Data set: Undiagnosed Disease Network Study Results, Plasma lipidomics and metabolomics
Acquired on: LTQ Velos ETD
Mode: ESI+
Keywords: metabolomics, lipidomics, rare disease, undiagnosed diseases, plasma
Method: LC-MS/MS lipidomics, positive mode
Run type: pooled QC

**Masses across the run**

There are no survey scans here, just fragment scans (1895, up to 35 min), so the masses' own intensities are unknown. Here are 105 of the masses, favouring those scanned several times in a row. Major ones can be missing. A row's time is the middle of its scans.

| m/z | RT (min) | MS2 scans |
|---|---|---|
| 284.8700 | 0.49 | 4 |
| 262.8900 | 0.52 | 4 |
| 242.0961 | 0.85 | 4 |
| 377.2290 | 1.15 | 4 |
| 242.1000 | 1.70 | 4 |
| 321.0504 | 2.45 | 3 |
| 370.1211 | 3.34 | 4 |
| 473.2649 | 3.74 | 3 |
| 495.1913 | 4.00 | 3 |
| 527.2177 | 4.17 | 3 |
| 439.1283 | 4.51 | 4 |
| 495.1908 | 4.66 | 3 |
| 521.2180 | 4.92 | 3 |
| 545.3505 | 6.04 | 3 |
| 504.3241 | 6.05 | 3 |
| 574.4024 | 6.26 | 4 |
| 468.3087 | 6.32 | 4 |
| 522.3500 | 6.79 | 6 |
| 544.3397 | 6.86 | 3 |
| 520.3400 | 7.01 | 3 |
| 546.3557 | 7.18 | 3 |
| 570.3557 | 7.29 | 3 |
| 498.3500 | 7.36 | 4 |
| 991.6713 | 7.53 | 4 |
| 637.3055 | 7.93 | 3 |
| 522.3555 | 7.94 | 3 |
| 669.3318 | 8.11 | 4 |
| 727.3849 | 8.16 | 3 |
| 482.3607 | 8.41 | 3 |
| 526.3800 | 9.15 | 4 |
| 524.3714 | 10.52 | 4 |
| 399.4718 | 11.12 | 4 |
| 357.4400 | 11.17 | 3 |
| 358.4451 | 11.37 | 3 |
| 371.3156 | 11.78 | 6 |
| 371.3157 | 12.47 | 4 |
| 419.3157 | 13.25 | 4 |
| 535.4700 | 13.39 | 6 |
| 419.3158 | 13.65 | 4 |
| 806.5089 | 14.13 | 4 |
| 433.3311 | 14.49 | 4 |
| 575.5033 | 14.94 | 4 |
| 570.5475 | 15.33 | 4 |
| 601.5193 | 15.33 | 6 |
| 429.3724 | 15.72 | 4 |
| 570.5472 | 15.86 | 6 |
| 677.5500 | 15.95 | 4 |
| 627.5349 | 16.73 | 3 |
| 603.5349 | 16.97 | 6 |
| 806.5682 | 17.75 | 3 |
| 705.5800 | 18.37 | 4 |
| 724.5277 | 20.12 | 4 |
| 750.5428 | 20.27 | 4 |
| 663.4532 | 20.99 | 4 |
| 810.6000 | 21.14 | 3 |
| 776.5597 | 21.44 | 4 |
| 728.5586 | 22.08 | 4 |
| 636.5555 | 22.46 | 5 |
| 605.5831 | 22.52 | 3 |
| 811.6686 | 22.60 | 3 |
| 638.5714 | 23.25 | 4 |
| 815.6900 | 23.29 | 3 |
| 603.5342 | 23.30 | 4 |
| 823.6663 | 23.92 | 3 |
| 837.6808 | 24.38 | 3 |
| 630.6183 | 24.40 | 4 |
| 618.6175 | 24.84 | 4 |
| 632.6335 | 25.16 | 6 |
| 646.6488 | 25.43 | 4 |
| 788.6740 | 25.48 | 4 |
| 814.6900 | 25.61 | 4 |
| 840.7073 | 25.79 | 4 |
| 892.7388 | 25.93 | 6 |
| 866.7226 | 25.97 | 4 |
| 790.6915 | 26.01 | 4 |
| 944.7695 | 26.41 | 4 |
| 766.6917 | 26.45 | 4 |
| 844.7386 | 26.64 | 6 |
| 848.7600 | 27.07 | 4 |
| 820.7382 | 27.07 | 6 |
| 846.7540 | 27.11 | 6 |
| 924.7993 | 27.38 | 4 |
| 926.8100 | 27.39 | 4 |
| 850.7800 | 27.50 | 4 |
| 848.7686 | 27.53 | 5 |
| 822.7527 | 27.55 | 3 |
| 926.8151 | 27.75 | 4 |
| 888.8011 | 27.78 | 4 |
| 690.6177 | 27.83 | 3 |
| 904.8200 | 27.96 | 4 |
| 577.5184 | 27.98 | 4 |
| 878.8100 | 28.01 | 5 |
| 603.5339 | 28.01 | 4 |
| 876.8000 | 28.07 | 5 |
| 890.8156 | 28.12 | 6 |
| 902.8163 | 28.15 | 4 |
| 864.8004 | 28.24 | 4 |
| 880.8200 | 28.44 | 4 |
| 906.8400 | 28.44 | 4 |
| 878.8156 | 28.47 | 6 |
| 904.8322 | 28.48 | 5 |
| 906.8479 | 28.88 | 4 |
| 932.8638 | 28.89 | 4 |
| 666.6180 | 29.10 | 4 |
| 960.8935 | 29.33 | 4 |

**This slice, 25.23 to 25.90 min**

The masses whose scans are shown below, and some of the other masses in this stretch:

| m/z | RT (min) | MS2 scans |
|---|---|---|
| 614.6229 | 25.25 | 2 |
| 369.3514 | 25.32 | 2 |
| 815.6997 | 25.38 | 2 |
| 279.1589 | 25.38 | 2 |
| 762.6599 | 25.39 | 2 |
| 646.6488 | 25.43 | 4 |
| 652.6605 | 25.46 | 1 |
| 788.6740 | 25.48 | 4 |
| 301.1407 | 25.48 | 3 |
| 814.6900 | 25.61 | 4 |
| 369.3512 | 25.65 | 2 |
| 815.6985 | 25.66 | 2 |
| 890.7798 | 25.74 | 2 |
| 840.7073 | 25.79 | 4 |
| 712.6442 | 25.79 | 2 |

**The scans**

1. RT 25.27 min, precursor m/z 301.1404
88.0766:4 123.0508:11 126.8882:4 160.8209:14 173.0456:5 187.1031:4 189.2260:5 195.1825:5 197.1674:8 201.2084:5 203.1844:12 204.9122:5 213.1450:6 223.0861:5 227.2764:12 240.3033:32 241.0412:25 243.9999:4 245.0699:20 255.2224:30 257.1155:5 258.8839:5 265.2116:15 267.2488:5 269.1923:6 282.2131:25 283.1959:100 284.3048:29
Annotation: The ion is C16H22NaO4+. Another ion of the same compound would help confirm this. Some main peaks are unassigned, so the spectrum may be mixed.

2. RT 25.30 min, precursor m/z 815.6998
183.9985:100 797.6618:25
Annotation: Ion formula probably C47H96N2O6P+. A better scan would help confirm this.

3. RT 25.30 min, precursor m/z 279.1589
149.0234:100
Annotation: [M+H]+ of C16H22O4; a weak lead is Dibutyl phthalate, CCCCOC(=O)c1ccccc1C(=O)OCCCC or something close to it. Estimated probability 0.52. Likely class: Benzene and substituted derivatives.
Fragment ions: m/z 149.0234 C8H5O3+ loss of C8H18O

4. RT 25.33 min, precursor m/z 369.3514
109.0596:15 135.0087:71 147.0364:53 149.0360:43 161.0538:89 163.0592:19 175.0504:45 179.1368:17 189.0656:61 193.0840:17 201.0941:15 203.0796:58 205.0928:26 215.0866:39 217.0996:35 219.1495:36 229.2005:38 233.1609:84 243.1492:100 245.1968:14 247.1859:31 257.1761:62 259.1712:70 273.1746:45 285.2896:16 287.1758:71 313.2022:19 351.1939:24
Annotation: The ion is C27H45+. A better scan would help confirm this. Some main peaks are unassigned, so the spectrum may be mixed.

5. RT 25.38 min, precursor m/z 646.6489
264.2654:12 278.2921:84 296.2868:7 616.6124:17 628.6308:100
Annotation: Ion formula probably C43H84NO2+. A better scan would help confirm this.

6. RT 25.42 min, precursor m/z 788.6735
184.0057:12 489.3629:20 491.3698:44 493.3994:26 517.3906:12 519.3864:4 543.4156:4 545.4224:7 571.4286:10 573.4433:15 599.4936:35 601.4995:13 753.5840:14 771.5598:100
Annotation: The ion is C49H90NO6+. A better scan would help confirm this. Some main peaks are unassigned, so the spectrum may be mixed.

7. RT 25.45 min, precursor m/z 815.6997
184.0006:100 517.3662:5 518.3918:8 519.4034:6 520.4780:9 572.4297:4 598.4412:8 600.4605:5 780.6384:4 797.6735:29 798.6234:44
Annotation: Tentatively the lipid SM 42:1;O2 (C47H95N2O6P, [M+H]+). Estimated probability 0.69.
Fragment ions: m/z 184.0006 C3H7NO6P+ | m/z 517.3662 C28H54O6P+

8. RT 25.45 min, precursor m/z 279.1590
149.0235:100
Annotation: C16H23O4+; most likely C16H22O4 as [M+H]+. No structure assigned. Estimated probability 0.78. Likely class: Benzene and substituted derivatives.
Fragment ions: m/z 149.0235 C8H5O3+ loss of C8H18O
Structure candidates for C16H22O4 [M+H]+, most likely first: Dibutyl phthalate, CCCCOC(=O)c1ccccc1C(=O)OCCCC: 0.27 | Diisobutyl phthalate, CC(C)COC(=O)c1ccccc1C(=O)OCC(C)C: 0.05 | Octyl hydrogen phthalate, CCCCCCCCOC(=O)c1ccccc1C(=O)O: 0.05 | not listed: 0.63

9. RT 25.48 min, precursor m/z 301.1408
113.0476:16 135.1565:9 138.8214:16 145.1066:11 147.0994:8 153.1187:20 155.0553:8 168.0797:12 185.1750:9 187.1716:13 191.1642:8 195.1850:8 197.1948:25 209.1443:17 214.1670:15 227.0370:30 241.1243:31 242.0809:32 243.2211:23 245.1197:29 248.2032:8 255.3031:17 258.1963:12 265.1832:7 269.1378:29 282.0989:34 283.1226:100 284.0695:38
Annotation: Ion formula probably C16H22NaO4+. A better scan would help confirm this. Some main peaks are unassigned, so the spectrum may be mixed.

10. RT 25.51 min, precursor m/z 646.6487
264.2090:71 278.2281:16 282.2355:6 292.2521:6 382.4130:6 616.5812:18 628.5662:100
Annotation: The ion is C43H84NO2+. A better scan would help confirm this. Some main peaks are unassigned, so the spectrum may be mixed.

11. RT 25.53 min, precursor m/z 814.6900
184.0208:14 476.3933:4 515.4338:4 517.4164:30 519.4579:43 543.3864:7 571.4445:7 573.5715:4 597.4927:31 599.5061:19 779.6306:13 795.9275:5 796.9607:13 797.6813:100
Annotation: Ion formula probably C51H92NO6+. A better scan would help confirm this.

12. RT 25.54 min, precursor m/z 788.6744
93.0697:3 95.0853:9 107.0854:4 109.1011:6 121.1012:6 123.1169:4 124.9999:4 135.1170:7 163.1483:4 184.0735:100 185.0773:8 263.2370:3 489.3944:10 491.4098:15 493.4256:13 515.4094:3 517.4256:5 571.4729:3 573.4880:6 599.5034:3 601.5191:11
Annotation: By mass alone: 135.1170 C10H15+, 121.1012 C9H13+, 109.1011 C8H13+, 95.0853 C7H11+.

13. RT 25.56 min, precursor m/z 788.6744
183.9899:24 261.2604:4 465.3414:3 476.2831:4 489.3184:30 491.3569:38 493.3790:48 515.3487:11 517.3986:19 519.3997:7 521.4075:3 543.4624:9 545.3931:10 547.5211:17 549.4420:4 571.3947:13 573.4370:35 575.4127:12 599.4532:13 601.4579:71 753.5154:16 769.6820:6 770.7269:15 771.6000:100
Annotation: The ion is C49H90NO6+. A better scan would help confirm this. Some main peaks are unassigned, so the spectrum may be mixed.

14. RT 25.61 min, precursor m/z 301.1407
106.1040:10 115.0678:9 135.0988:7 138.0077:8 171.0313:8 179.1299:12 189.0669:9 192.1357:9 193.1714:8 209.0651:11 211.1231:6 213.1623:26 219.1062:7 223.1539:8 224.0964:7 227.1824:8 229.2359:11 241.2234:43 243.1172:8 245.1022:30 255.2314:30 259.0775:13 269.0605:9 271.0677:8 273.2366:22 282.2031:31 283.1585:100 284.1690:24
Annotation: Ion formula probably C16H22NaO4+. A better scan would help confirm this. Some main peaks are unassigned, so the spectrum may be mixed.

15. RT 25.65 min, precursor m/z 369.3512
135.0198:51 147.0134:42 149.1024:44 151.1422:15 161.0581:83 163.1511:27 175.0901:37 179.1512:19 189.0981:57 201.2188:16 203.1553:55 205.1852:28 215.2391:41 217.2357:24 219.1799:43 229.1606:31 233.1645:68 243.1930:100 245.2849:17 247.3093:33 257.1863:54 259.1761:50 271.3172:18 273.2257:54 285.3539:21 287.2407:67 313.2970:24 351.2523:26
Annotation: The ion is C27H45+. A better scan would help confirm this. Some main peaks are unassigned, so the spectrum may be mixed.

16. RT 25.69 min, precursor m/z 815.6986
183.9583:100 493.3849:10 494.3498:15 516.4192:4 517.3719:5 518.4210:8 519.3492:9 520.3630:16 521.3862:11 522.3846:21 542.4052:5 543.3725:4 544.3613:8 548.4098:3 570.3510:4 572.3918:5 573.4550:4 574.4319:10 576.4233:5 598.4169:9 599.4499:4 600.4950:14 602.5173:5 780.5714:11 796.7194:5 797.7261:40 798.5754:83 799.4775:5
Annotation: Ion formula probably C47H96N2O6P+. A better scan would help confirm this. Some main peaks are unassigned, so the spectrum may be mixed.

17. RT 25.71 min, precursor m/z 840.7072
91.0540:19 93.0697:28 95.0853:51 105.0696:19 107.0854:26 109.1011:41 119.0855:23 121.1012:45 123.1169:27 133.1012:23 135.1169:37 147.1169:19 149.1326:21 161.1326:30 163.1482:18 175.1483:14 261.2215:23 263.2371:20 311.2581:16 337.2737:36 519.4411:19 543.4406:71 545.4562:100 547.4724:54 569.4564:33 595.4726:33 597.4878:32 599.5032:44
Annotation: [M+NH4]+ of TG 50:6, C53H90O6 (rule-based lipid annotation).
Fragment ions: m/z 91.0540 C7H7+ | m/z 93.0697 C7H9+ | m/z 95.0853 C7H11+ | m/z 105.0696 C8H9+ | m/z 107.0854 C8H11+ | m/z 109.1011 C8H13+ | m/z 119.0855 C9H11+ | m/z 121.1012 C9H13+ | m/z 123.1169 C9H15+ | m/z 133.1012 C10H13+ | m/z 135.1169 C10H15+ | m/z 147.1169 C11H15+ | m/z 149.1326 C11H17+ | m/z 161.1326 C12H17+ | m/z 163.1482 C12H19+ | m/z 175.1483 C13H19+ | m/z 261.2215 C18H29O+ | m/z 263.2371 C18H31O+ | m/z 311.2581 C19H35O3+ | m/z 337.2737 C21H37O3+ | m/z 519.4411 C33H59O4+ | m/z 543.4406 C35H59O4+ | m/z 545.4562 C35H61O4+ | m/z 547.4724 C35H63O4+ | m/z 569.4564 C37H61O4+ | m/z 595.4726 C39H63O4+ | m/z 597.4878 C39H65O4+ | m/z 599.5032 C39H67O4+

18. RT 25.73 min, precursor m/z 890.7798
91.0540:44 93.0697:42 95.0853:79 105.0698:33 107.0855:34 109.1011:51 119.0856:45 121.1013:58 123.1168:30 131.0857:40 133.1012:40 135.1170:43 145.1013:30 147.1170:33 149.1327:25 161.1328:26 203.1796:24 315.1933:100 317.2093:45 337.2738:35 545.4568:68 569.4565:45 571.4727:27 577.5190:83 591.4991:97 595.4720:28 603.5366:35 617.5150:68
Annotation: The ion is C55H104NO7+. Estimated probability 0.92. Likely class: Glycerolipids.
Fragment ions: m/z 91.0540 C7H7+ | m/z 93.0697 C7H9+ | m/z 95.0853 C7H11+ | m/z 105.0698 C8H9+ | m/z 107.0855 C8H11+ | m/z 109.1011 C8H13+ | m/z 119.0856 C9H11+ | m/z 121.1013 C9H13+ | m/z 123.1168 C9H15+ | m/z 131.0857 C10H11+ | m/z 133.1012 C10H13+ | m/z 135.1170 C10H15+ | m/z 145.1013 C11H13+ | m/z 147.1170 C11H15+ | m/z 149.1327 C11H17+ | m/z 161.1328 C12H17+ | m/z 203.1796 C15H23+ | m/z 337.2738 C21H37O3+ | m/z 545.4568 C35H61O4+ | m/z 577.5190 C37H69O4+ | m/z 591.4991 C37H67O5+ | m/z 603.5366 C39H71O4+ | m/z 617.5150 C39H69O5+

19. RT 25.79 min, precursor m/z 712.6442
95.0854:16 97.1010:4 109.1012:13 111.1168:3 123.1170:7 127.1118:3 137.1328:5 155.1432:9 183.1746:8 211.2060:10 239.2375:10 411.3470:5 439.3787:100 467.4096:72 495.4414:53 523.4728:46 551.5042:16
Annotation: Lipid: TG 40:0 (C43H82O6, [M+NH4]+).
Fragment ions: m/z 95.0854 C7H11+ | m/z 109.1012 C8H13+ | m/z 123.1170 C9H15+ | m/z 137.1328 C10H17+ | m/z 155.1432 C10H19O+ | m/z 183.1746 C12H23O+ | m/z 211.2060 C14H27O+ | m/z 239.2375 C16H31O+ | m/z 411.3470 C25H47O4+ | m/z 439.3787 C27H51O4+ | m/z 467.4096 C29H55O4+ | m/z 495.4414 C31H59O4+ | m/z 523.4728 C33H63O4+ loss of C10H23NO2 | m/z 551.5042 C35H67O4+ loss of C8H19NO2

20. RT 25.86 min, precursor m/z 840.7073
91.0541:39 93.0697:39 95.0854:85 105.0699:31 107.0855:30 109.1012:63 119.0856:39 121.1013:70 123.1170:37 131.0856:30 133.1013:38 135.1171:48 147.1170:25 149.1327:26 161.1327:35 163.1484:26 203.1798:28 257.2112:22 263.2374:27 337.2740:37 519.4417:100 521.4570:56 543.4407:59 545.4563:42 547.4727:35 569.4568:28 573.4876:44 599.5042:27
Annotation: [M+NH4]+ of TG 50:6, C53H90O6 (rule-based lipid annotation). Sum composition; the individual chains are not resolved.
Fragment ions: m/z 91.0541 C7H7+ | m/z 93.0697 C7H9+ | m/z 95.0854 C7H11+ | m/z 105.0699 C8H9+ | m/z 107.0855 C8H11+ | m/z 109.1012 C8H13+ | m/z 119.0856 C9H11+ | m/z 121.1013 C9H13+ | m/z 123.1170 C9H15+ | m/z 131.0856 C10H11+ | m/z 133.1013 C10H13+ | m/z 135.1171 C10H15+ | m/z 147.1170 C11H15+ | m/z 149.1327 C11H17+ | m/z 161.1327 C12H17+ | m/z 163.1484 C12H19+ | m/z 203.1798 C15H23+ | m/z 257.2112 C15H29O3+ | m/z 263.2374 C18H31O+ | m/z 337.2740 C21H37O3+ | m/z 519.4417 C33H59O4+ | m/z 521.4570 C33H61O4+ | m/z 543.4407 C35H59O4+ | m/z 545.4563 C35H61O4+ | m/z 547.4727 C35H63O4+ | m/z 569.4568 C37H61O4+ | m/z 573.4876 C37H65O4+ | m/z 599.5042 C39H67O4+

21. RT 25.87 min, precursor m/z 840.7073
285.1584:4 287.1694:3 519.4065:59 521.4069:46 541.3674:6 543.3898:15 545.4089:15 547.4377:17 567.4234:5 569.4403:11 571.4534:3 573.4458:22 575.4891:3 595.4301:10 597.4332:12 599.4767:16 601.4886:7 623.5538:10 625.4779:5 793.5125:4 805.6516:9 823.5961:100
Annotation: Ion formula probably C53H94NO6+.

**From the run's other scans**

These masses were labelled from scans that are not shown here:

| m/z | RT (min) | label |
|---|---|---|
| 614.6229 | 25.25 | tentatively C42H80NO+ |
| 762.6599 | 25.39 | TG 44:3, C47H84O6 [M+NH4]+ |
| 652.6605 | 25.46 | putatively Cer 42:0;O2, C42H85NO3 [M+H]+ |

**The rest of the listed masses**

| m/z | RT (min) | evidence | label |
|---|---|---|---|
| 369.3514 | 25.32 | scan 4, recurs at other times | probably C27H45+ (the spectrum may be mixed) (perhaps background, or a peak's tail) |
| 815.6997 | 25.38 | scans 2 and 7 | tentatively SM 42:1;O2, C47H95N2O6P [M+H]+ |
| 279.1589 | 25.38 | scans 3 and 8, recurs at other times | tentatively Dibutyl phthalate or an isomer, C16H22O4 [M+H]+, usually a lab contaminant (perhaps background, or a peak's tail) |
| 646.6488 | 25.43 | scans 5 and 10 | tentatively C43H84NO2+ |
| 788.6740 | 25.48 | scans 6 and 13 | probably C49H90NO6+ (the spectrum may be mixed) |
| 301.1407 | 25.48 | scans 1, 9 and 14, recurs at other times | probably C16H22NaO4+ (the spectrum may be mixed) (perhaps background, or a peak's tail) |
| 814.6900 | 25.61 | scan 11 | tentatively C51H92NO6+ |
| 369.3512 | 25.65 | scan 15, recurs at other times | probably C27H45+ (the spectrum may be mixed) (perhaps background, or a peak's tail) |
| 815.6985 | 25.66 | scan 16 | tentatively C47H96N2O6P+ (the spectrum may be mixed) |
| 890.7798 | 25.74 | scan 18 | C55H104NO7+ |
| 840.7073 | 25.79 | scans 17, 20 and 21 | TG 50:6, C53H90O6 [M+NH4]+ |
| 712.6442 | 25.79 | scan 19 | TG 40:0, C43H82O6 [M+NH4]+ |